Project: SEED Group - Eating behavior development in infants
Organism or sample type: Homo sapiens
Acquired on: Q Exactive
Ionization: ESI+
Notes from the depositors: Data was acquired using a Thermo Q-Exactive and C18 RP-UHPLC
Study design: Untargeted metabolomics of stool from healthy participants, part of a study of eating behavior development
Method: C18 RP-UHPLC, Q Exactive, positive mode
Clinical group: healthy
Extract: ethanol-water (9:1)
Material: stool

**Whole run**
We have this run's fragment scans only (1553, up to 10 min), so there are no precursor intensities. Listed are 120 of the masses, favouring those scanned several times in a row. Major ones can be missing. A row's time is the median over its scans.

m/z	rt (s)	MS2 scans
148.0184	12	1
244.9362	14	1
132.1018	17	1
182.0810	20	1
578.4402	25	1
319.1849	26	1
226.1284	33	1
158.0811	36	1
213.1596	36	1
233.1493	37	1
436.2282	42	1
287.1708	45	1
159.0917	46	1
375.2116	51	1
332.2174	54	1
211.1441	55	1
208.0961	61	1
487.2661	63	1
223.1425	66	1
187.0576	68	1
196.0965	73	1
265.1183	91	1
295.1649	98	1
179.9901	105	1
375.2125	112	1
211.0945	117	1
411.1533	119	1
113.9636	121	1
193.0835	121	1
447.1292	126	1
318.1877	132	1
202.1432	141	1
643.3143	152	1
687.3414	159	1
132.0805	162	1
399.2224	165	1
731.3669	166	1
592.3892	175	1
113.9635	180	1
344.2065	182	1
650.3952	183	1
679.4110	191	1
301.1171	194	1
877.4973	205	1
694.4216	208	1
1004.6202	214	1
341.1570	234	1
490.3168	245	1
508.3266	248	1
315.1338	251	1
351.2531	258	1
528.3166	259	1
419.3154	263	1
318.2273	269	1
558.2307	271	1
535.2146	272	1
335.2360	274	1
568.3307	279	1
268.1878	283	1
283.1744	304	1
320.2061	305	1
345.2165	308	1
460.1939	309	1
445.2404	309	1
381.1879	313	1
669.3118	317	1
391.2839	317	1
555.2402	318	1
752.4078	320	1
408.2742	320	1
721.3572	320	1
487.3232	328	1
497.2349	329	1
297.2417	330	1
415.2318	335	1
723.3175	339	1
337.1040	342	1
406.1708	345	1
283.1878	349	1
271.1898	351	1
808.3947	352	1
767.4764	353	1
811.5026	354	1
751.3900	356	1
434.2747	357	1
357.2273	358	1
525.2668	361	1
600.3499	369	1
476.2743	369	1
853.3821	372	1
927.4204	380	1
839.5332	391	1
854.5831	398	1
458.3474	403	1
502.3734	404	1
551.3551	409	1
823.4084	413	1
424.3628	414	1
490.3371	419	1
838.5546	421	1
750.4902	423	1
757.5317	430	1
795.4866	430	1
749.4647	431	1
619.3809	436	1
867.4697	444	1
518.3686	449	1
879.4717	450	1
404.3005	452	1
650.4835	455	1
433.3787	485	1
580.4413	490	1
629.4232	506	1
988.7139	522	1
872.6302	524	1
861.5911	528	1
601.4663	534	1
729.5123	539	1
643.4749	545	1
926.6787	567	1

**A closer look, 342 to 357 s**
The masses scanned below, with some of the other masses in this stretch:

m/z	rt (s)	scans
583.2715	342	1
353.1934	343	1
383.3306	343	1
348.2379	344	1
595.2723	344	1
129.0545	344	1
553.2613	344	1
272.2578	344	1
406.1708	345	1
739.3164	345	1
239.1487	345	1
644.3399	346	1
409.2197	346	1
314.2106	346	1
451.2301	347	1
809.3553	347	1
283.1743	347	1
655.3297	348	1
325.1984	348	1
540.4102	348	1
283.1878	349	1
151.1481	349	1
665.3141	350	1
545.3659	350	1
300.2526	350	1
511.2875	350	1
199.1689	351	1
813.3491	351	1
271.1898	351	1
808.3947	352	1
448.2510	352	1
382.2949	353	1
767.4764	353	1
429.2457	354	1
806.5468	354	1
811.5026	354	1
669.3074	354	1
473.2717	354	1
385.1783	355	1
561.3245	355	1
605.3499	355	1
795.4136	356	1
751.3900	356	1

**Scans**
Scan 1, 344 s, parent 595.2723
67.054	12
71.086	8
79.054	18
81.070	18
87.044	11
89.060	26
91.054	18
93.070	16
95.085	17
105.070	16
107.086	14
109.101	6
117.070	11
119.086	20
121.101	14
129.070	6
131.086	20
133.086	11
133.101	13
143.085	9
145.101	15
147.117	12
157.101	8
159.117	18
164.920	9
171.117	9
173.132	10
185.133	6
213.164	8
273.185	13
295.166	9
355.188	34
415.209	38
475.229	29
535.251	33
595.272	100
Ion formula probably C28H44NaO12+. This ion alone may not settle the call. Estimated probability 0.51.
Peak assignments:
  67.054 C5H7+
  71.086 C5H11+
  79.054 C6H7+
  81.070 C6H9+
  87.044 C4H7O2+
  89.060 C4H9O2+
  91.054 C7H7+
  93.070 C7H9+
  95.085 C7H11+
  105.070 C8H9+
  107.086 C8H11+
  109.101 C8H13+
  117.070 C9H9+
  119.086 C9H11+
  121.101 C9H13+
  129.070 C10H9+
  131.086 C10H11+
  143.085 C11H11+
  145.101 C11H13+
  147.117 C11H15+
  157.101 C12H13+
  159.117 C12H15+
  171.117 C13H15+
  173.132 C13H17+
  185.133 C14H17+
  213.164 C16H21+
  273.185 C18H25O2+
  295.166 C18H24NaO2+
  355.188 C20H28NaO4+
  415.209 C22H32NaO6+ (loss of C6H12O6)
  475.229 C24H36NaO8+ (loss of C4H8O4)
  535.251 C26H40NaO10+ (loss of C2H4O2)
  595.272 C28H44NaO12+ precursor

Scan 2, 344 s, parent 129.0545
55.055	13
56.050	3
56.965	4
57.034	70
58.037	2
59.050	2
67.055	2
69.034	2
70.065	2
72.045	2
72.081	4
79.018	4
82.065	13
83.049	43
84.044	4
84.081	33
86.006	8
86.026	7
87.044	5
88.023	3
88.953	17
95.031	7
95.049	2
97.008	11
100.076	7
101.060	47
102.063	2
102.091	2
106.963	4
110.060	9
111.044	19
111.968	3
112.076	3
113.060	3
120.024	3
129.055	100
Precursor loses H2O to 111.044, CO to 101.060, CH2O2 to 83.049, C2H2O3 to 55.055. Fragments with one fitting formula: 111.044 C6H7O2+, 101.060 C5H9O2+, 87.044 C4H7O2+, 84.044 C4H6NO+, 83.049 C5H7O+, 57.034 C3H5O+, 55.055 C4H7+. No confident formula. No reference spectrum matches.

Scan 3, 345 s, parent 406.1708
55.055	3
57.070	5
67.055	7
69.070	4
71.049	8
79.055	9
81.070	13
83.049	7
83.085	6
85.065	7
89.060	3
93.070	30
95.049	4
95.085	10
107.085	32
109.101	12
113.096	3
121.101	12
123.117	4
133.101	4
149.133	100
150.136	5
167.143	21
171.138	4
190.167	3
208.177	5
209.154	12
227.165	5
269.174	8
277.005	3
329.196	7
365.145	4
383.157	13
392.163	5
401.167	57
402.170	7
Fragments with one fitting formula: 167.143 C11H19O+, 149.133 C11H17+, 121.101 C9H13+, 109.101 C8H13+, 107.085 C8H11+, 95.085 C7H11+, 93.070 C7H9+, 85.065 C5H9O+, 83.085 C6H11+, 83.049 C5H7O+, 81.070 C6H9+, 79.055 C6H7+, 71.049 C4H7O+, 67.055 C5H7+, 57.070 C4H9+. No confident formula. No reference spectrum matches.

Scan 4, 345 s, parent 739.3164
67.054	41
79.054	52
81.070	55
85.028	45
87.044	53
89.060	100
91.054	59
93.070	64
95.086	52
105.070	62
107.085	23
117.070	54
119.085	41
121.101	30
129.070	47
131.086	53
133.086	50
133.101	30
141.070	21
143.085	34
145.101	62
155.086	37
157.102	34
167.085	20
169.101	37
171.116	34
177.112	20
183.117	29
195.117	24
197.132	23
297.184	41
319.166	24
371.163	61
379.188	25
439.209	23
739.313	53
Candidate ion formulas, none certain: C36H51O16+, score 0.83. Top candidate: [M+H]+ of C36H50O16. Assuming C36H51O16+: peaks explained: 371.163 C25H23O3+, 297.184 C20H25O2+, 197.132 C15H17+, 195.117 C15H15+, 183.117 C14H15+, 177.112 C8H17O4+, 171.116 C13H15+, 169.101 C13H13+, 167.085 C13H11+, 157.102 C12H13+, 155.086 C12H11+, 145.101 C11H13+, 143.085 C11H11+, 141.070 C11H9+, 131.086 C10H11+, 129.070 C10H9+, 121.101 C9H13+, 119.085 C9H11+, 117.070 C9H9+, 107.085 C8H11+, 105.070 C8H9+, 95.086 C7H11+, 93.070 C7H9+, 91.054 C7H7+, 89.060 C4H9O2+, 87.044 C4H7O2+, 85.028 C4H5O2+, 81.070 C6H9+, 79.054 C6H7+, 67.054 C5H7+. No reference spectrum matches.

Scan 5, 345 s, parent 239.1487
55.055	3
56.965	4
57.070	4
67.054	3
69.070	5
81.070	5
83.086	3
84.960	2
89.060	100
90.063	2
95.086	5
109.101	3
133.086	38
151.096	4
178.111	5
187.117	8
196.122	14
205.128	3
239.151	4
Likely pentaethylene glycol, OCCOCCOCCOCCOCCO or a close isomer (C10H22O6, [M+H]+). Estimated probability 0.80. Likely class: Organooxygen compounds.
Candidates for C10H22O6 [M+H]+, with the chance of each:
  pentaethylene glycol, OCCOCCOCCOCCOCCO 0.46
  something else 0.54
Peak assignments:
  69.070 C5H9+
  81.070 C6H9+
  89.060 C4H9O2+ (loss of C6H14O4)
  95.086 C7H11+
  239.151 C10H23O6+ precursor

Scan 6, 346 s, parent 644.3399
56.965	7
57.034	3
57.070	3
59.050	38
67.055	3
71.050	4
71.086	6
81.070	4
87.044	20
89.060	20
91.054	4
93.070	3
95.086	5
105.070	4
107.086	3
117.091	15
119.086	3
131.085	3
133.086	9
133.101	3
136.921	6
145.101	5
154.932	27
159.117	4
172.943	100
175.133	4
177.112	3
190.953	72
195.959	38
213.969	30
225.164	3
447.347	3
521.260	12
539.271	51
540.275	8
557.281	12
Fragments with one fitting formula: 117.091 C6H13O2+, 95.086 C7H11+, 89.060 C4H9O2+, 87.044 C4H7O2+, 71.086 C5H11+, 59.050 C3H7O+. Possible markers: 89.060 (polyethylene glycol unit). No confident formula. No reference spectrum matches.

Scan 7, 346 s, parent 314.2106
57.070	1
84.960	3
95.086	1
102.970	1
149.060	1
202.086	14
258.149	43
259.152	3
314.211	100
Precursor loses C4H8 to 258.149. Candidate ion formulas, none certain: C20H28NO2+, score 0.84. Top candidate: [M+H]+ of C20H27NO2. Assuming C20H28NO2+: fragment formulas: 258.149 C16H20NO2+, 202.086 C12H12NO2+. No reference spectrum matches.

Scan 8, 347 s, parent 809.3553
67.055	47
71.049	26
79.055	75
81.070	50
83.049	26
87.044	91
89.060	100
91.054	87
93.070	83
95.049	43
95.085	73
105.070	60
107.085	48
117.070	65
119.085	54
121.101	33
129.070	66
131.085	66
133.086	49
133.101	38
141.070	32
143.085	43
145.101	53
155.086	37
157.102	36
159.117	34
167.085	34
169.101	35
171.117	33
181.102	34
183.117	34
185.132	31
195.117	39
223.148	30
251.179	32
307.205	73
Fragments with one fitting formula: 171.117 C13H15+, 169.101 C13H13+, 159.117 C12H15+, 155.086 C12H11+, 145.101 C11H13+, 143.085 C11H11+, 141.070 C11H9+, 131.085 C10H11+, 129.070 C10H9+, 121.101 C9H13+, 119.085 C9H11+, 117.070 C9H9+, 107.085 C8H11+, 105.070 C8H9+, 95.085 C7H11+, 95.049 C6H7O+, 93.070 C7H9+, 91.054 C7H7+, 89.060 C4H9O2+, 87.044 C4H7O2+, 83.049 C5H7O+, 81.070 C6H9+, 79.055 C6H7+, 71.049 C4H7O+, 67.055 C5H7+. Possible markers: 91.054 (benzyl or tropylium), 89.060 (polyethylene glycol unit). No confident formula. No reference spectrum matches.

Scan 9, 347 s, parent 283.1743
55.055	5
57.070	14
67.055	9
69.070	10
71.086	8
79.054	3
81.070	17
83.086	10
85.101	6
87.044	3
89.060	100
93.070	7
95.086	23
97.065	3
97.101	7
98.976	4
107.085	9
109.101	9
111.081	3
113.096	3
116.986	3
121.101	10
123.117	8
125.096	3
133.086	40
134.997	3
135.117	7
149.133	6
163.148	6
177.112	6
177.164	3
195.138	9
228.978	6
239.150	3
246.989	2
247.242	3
Tentatively Hexaethylene glycol, OCCOCCOCCOCCOCCOCCO (C12H26O7, [M+H]+). Estimated probability 0.58.
Candidates for C12H26O7 [M+H]+, with the chance of each:
  Hexaethylene glycol, OCCOCCOCCOCCOCCOCCO 0.58
  something else 0.42
Peak assignments:
  55.055 C4H7+
  57.070 C4H9+
  67.055 C5H7+
  69.070 C5H9+
  71.086 C5H11+
  81.070 C6H9+
  83.086 C6H11+
  85.101 C6H13+ (loss of C6H14O7)
  89.060 C4H9O2+ (loss of C8H18O5)
  93.070 C7H9+
  95.086 C7H11+
  97.101 C7H13+
  107.085 C8H11+
  109.101 C8H13+
  121.101 C9H13+
  123.117 C9H15+
  135.117 C10H15+
  149.133 C11H17+
  177.112 C8H17O4+ (loss of C4H10O3)

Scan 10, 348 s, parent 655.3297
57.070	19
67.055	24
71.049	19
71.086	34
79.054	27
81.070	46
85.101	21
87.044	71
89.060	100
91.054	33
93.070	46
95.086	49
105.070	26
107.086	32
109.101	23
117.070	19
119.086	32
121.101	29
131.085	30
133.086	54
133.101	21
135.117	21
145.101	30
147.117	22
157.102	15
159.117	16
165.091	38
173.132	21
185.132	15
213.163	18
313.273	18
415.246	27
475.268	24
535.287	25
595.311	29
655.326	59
Precursor loses C2H4O2 to 595.311, C6H12O6 to 475.268. Fragments with one fitting formula: 173.132 C13H17+, 159.117 C12H15+, 157.102 C12H13+, 147.117 C11H15+, 145.101 C11H13+, 135.117 C10H15+, 131.085 C10H11+, 121.101 C9H13+, 119.086 C9H11+, 117.070 C9H9+, 109.101 C8H13+, 107.086 C8H11+, 105.070 C8H9+, 95.086 C7H11+, 93.070 C7H9+, 91.054 C7H7+, 89.060 C4H9O2+, 87.044 C4H7O2+, 85.101 C6H13+, 81.070 C6H9+, 79.054 C6H7+, 71.086 C5H11+, 71.049 C4H7O+, 67.055 C5H7+, 57.070 C4H9+. Possible markers: 91.054 (benzyl or tropylium), 89.060 (polyethylene glycol unit). Candidate ion formulas, none certain: C31H52NaO13+, score 0.32. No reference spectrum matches.

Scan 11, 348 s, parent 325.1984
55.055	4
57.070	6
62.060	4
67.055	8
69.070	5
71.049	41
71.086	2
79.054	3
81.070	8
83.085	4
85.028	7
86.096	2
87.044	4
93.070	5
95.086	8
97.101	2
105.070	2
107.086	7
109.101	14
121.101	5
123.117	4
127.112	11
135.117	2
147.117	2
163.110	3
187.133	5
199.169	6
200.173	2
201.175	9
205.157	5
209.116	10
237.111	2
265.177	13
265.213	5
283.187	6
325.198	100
C16H30NaO5+; most likely C16H30O5 as [M+Na]+. No structure assigned. Estimated probability 0.94.
Peak assignments:
  55.055 C4H7+
  57.070 C4H9+
  67.055 C5H7+
  69.070 C5H9+
  71.049 C4H7O+
  71.086 C5H11+
  79.054 C6H7+
  81.070 C6H9+
  83.085 C6H11+
  85.028 C4H5O2+
  87.044 C4H7O2+
  93.070 C7H9+
  95.086 C7H11+
  97.101 C7H13+
  105.070 C8H9+
  107.086 C8H11+
  109.101 C8H13+
  121.101 C9H13+
  123.117 C9H15+
  127.112 C8H15O+ (loss of C8H15NaO4)
  135.117 C10H15+
  163.110 C9H16NaO+ (loss of C7H14O4)
  187.133 C10H19O3+ (loss of C6H11NaO2)
  199.169 C12H23O2+ (loss of C4H7NaO3)
  209.116 C10H18NaO3+ (loss of C6H12O2)
  265.177 C14H26NaO3+ (loss of C2H4O2)
  283.187 C14H28NaO4+ (loss of C2H2O)
  325.198 C16H30NaO5+ precursor

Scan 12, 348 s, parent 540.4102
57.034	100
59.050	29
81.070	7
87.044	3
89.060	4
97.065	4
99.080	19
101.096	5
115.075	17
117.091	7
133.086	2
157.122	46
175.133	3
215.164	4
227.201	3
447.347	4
C27H58NO9+; most likely C27H54O9 as [M+NH4]+. No structure assigned. This scan alone may not settle the call. Estimated probability 0.72.
Candidates for C27H54O9 [M+NH4]+, with the chance of each:
  C=CCOCC(C)OCC(C)OCC(C)OCC(C)OCC(C)OCC(C)OCC(C)OCC(C)O (in silico) 0.07
  C=CCOC(C)COC(C)COC(C)COC(C)COC(C)COC(C)COC(C)COC(C)CO (in silico) 0.04
  something else 0.89
Peak assignments:
  57.034 C3H5O+
  59.050 C3H7O+
  81.070 C6H9+
  99.080 C6H11O+
  101.096 C6H13O+
  115.075 C6H11O2+
  117.091 C6H13O2+
  157.122 C9H17O2+

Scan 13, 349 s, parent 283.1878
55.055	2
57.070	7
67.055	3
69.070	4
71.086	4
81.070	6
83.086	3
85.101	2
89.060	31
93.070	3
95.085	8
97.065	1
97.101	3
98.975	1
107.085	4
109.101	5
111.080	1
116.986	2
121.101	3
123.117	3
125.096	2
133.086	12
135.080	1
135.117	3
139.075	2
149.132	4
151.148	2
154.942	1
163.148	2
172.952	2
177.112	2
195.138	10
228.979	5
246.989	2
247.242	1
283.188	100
C14H28NaO4+; most likely C14H28O4 as [M+Na]+. No structure assigned. Estimated probability 0.87.
Peak assignments:
  55.055 C4H7+
  57.070 C4H9+
  67.055 C5H7+
  69.070 C5H9+
  71.086 C5H11+
  81.070 C6H9+
  83.086 C6H11+
  85.101 C6H13+ (loss of C8H15NaO4)
  93.070 C7H9+
  95.085 C7H11+
  97.065 C6H9O+
  97.101 C7H13+ (loss of C7H15NaO4)
  107.085 C8H11+
  109.101 C8H13+
  111.080 C7H11O+
  121.101 C9H13+
  123.117 C9H15+
  125.096 C8H13O+
  135.080 C9H11O+
  135.117 C10H15+
  139.075 C8H11O2+
  149.132 C11H17+
  151.148 C11H19+
  163.148 C12H19+
  195.138 C12H19O2+
  283.188 C14H28NaO4+ precursor

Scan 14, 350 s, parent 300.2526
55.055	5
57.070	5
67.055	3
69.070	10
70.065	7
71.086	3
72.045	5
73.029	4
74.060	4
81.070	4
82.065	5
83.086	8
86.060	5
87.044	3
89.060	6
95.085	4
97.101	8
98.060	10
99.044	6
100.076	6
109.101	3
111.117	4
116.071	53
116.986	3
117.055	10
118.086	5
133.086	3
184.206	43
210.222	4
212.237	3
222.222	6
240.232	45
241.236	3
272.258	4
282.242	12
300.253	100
Ion formula probably C17H34NO3+. Estimated probability 0.80.
Peak assignments:
  55.055 C4H7+
  57.070 C4H9+
  67.055 C5H7+
  69.070 C5H9+
  70.065 C4H8N+
  71.086 C5H11+
  72.045 C3H6NO+
  73.029 C3H5O2+
  74.060 C3H8NO+
  81.070 C6H9+
  82.065 C5H8N+
  83.086 C6H11+
  86.060 C4H8NO+
  87.044 C4H7O2+
  95.085 C7H11+
  97.101 C7H13+
  98.060 C5H8NO+
  99.044 C5H7O2+
  100.076 C5H10NO+
  109.101 C8H13+ (loss of C9H21NO3)
  111.117 C8H15+ (loss of C9H19NO3)
  116.071 C5H10NO2+ (loss of C12H24O)
  117.055 C5H9O3+ (loss of C12H25N)
  118.086 C5H12NO2+ (loss of C12H22O)
  184.206 C12H26N+ (loss of C5H8O3)
  210.222 C14H28N+ (loss of C3H6O3)
  212.237 C14H30N+ (loss of C3H4O3)
  222.222 C15H28N+ (loss of C2H6O3)
  240.232 C15H30NO+ (loss of C2H4O2)
  272.258 C16H34NO2+ (loss of CO)
  282.242 C17H32NO2+ (loss of H2O)
  300.253 C17H34NO3+ precursor

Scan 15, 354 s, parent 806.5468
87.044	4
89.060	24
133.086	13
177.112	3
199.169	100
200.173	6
[M+NH4]+ of C38H76O16, probably CCCCCCCCCC(=O)OCCOCCOCCOCCOCCOCCOCCOCCOCCOCCOCCOCCOCCOCCO. Estimated probability 0.73. Likely class: Fatty Acyls.
Candidates for C38H76O16 [M+NH4]+, with the chance of each:
  CCCCCCCCCC(=O)OCCOCCOCCOCCOCCOCCOCCOCCOCCOCCOCCOCCOCCOCCO 0.73
  something else 0.27
Peak assignments:
  87.044 C4H7O2+
  89.060 C4H9O2+
  199.169 C12H23O2+

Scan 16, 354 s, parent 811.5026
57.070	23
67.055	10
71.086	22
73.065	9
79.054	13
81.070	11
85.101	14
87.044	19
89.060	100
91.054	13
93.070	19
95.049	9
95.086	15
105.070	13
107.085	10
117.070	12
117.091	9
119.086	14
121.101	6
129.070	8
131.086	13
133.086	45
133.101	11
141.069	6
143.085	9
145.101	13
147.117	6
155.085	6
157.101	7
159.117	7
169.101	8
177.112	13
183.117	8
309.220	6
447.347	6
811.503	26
Appears at about the same time as scan 15, and together they fit one molecule, C38H76O16, as [M+NH4]+ there and [M+Na]+ here. Tentatively CCCCCCCCCC(=O)OCCOCCOCCOCCOCCOCCOCCOCCOCCOCCOCCOCCOCCOCCO (C38H76O16, [M+Na]+). Estimated probability 0.68. Likely class: Fatty Acyls. This ion alone may not settle the call.
Peak assignments:
  57.070 C4H9+
  67.055 C5H7+
  71.086 C5H11+
  73.065 C4H9O+
  79.054 C6H7+
  81.070 C6H9+
  85.101 C6H13+
  87.044 C4H7O2+
  89.060 C4H9O2+
  91.054 C7H7+
  93.070 C7H9+
  95.049 C6H7O+
  95.086 C7H11+
  105.070 C8H9+
  107.085 C8H11+
  117.070 C9H9+
  117.091 C6H13O2+
  119.086 C9H11+
  121.101 C9H13+
  129.070 C10H9+
  131.086 C10H11+
  141.069 C11H9+
  143.085 C11H11+
  145.101 C11H13+
  147.117 C11H15+
  155.085 C12H11+
  157.101 C12H13+
  159.117 C12H15+
  169.101 C13H13+
  177.112 C8H17O4+
  183.117 C14H15+
  309.220 C22H29O+
  811.503 C38H76NaO16+ precursor

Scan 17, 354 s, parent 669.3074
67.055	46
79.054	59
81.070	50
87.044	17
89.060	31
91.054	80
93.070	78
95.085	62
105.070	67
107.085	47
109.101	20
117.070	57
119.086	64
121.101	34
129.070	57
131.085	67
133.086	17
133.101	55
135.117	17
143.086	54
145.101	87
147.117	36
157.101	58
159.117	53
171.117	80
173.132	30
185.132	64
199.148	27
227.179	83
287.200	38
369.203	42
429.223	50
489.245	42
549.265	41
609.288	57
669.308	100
Precursor loses C2H4O2 to 609.288, C6H12O6 to 489.245. Candidate ion formulas, none certain: C28H49N2O16+, score 0.51; C40H45O9+, score 0.09. Assuming C28H49N2O16+: fragment formulas: 609.288 C26H45N2O14+, 549.265 C24H41N2O12+, 489.245 C22H37N2O10+, 429.223 C20H33N2O8+, 369.203 C18H29N2O6+, 287.200 C19H27O2+, 227.179 C17H23+, 199.148 C15H19+, 185.132 C14H17+, 173.132 C13H17+, 171.117 C13H15+, 159.117 C12H15+, 157.101 C12H13+, 147.117 C11H15+, 145.101 C11H13+, 143.086 C11H11+, 135.117 C10H15+, 131.085 C10H11+, 129.070 C10H9+, 121.101 C9H13+, 119.086 C9H11+, 117.070 C9H9+, 109.101 C8H13+, 107.085 C8H11+, 105.070 C8H9+, 95.085 C7H11+, 93.070 C7H9+, 91.054 C7H7+, 89.060 C4H9O2+, 87.044 C4H7O2+, 81.070 C6H9+, 79.054 C6H7+, 67.055 C5H7+. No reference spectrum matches.

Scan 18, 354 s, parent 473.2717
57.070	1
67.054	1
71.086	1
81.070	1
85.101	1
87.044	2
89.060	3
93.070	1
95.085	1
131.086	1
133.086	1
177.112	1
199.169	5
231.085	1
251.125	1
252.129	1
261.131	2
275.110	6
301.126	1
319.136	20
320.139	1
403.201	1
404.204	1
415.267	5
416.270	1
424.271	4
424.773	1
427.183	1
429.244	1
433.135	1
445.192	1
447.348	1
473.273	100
Tentatively CCCCCCCCCC(=O)OCCOCCOCCOCCOCCOCC(=O)O (C22H42O9, [M+Na]+). Estimated probability 0.68. Likely class: Carboxylic acids and derivatives.
Candidates for C22H42O9 [M+Na]+, with the chance of each:
  CCCCCCCCCC(=O)OCCOCCOCCOCCOCCOCC(=O)O 0.68
  something else 0.32
Peak assignments:
  57.070 C4H9+
  81.070 C6H9+
  87.044 C4H7O2+
  89.060 C4H9O2+
  95.085 C7H11+
  199.169 C12H23O2+
  251.125 C12H20NaO4+
  261.131 C10H22NaO6+
  275.110 C10H20NaO7+ (loss of C12H22O2)
  301.126 C12H22NaO7+ (loss of C10H20O2)
  319.136 C12H24NaO8+ (loss of C10H18O)
  415.267 C20H40NaO7+ (loss of C2H2O2)
  473.273 C22H42NaO9+ precursor

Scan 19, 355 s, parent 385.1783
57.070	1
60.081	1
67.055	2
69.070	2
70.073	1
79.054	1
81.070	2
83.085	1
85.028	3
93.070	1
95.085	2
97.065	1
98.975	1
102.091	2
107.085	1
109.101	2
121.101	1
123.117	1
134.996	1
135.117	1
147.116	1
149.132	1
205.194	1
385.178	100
Fragments with one fitting formula: 149.132 C11H17+, 135.117 C10H15+, 123.117 C9H15+, 121.101 C9H13+, 109.101 C8H13+, 107.085 C8H11+, 102.091 C5H12NO+, 97.065 C6H9O+, 95.085 C7H11+, 93.070 C7H9+, 85.028 C4H5O2+, 83.085 C6H11+, 81.070 C6H9+, 79.054 C6H7+, 69.070 C5H9+, 67.055 C5H7+, 60.081 C3H10N+, 57.070 C4H9+. Possible markers: 85.028 (the acylcarnitine marker). Candidate ion formulas, none certain: C18H29N2O5S+, score 0.45. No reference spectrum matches.

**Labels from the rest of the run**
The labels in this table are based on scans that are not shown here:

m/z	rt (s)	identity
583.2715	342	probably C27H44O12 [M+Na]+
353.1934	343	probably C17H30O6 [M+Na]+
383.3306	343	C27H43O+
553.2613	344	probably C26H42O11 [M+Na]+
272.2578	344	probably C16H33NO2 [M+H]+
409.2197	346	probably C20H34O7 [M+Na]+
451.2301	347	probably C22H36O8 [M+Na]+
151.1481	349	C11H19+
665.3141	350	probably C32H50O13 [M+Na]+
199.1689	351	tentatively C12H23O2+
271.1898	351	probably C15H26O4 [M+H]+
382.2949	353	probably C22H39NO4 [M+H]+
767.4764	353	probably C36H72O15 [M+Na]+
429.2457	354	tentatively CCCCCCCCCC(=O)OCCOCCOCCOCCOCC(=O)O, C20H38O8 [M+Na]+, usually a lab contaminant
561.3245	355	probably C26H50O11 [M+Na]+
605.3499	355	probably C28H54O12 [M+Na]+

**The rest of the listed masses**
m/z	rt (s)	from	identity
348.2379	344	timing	probably [M+NH4]+ of the molecule that gives 353.1934 (C17H30O6)
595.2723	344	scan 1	tentatively C28H44NaO12+
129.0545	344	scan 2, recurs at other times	unlabelled (perhaps background, or a peak's tail)
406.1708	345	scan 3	unlabelled
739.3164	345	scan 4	unlabelled
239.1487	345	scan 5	likely pentaethylene glycol or an isomer, C10H22O6 [M+H]+, usually a lab contaminant
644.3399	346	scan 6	unlabelled
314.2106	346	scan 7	unlabelled
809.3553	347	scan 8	unlabelled
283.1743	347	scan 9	tentatively Hexaethylene glycol, C12H26O7 [M+H]+, usually a lab contaminant
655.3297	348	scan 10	unlabelled
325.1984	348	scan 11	probably C16H30O5 [M+Na]+
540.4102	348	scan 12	probably C27H54O9 [M+NH4]+
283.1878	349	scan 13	probably C14H28O4 [M+Na]+
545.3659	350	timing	probably [M+Na]+ of the molecule that gives 540.4102 (C27H54O9)
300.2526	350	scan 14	tentatively C17H34NO3+
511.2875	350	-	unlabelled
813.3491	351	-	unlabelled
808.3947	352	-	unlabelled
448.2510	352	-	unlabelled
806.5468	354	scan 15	likely CCCCCCCCCC(=O)OCCOCCOCCOCCOCCOCCOCCOCCOCCOCCOCCOCCOCCOCCO, C38H76O16 [M+NH4]+, usually a lab contaminant
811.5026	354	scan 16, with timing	probably [M+Na]+ of the molecule that gives 806.5468 (C38H76O16), usually a lab contaminant
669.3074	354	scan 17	unlabelled
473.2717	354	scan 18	tentatively CCCCCCCCCC(=O)OCCOCCOCCOCCOCCOCC(=O)O, C22H42O9 [M+Na]+, usually a lab contaminant
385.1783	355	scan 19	unlabelled
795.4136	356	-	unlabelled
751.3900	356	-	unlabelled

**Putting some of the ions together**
- At 343 s, 2 masses probably come from one molecule, C17H30O6: 353.1934 [M+Na]+ and 348.2379 [M+NH4]+.
- At 348 s, 2 masses probably come from one molecule, C27H54O9: 540.4102 [M+NH4]+ and 545.3659 [M+Na]+.
- At 354 s, 2 masses probably come from one molecule, likely CCCCCCCCCC(=O)OCCOCCOCCOCCOCCOCCOCCOCCOCCOCCOCCOCCOCCOCCO (C38H76O16), usually a lab contaminant: 806.5468 [M+NH4]+ and 811.5026 [M+Na]+.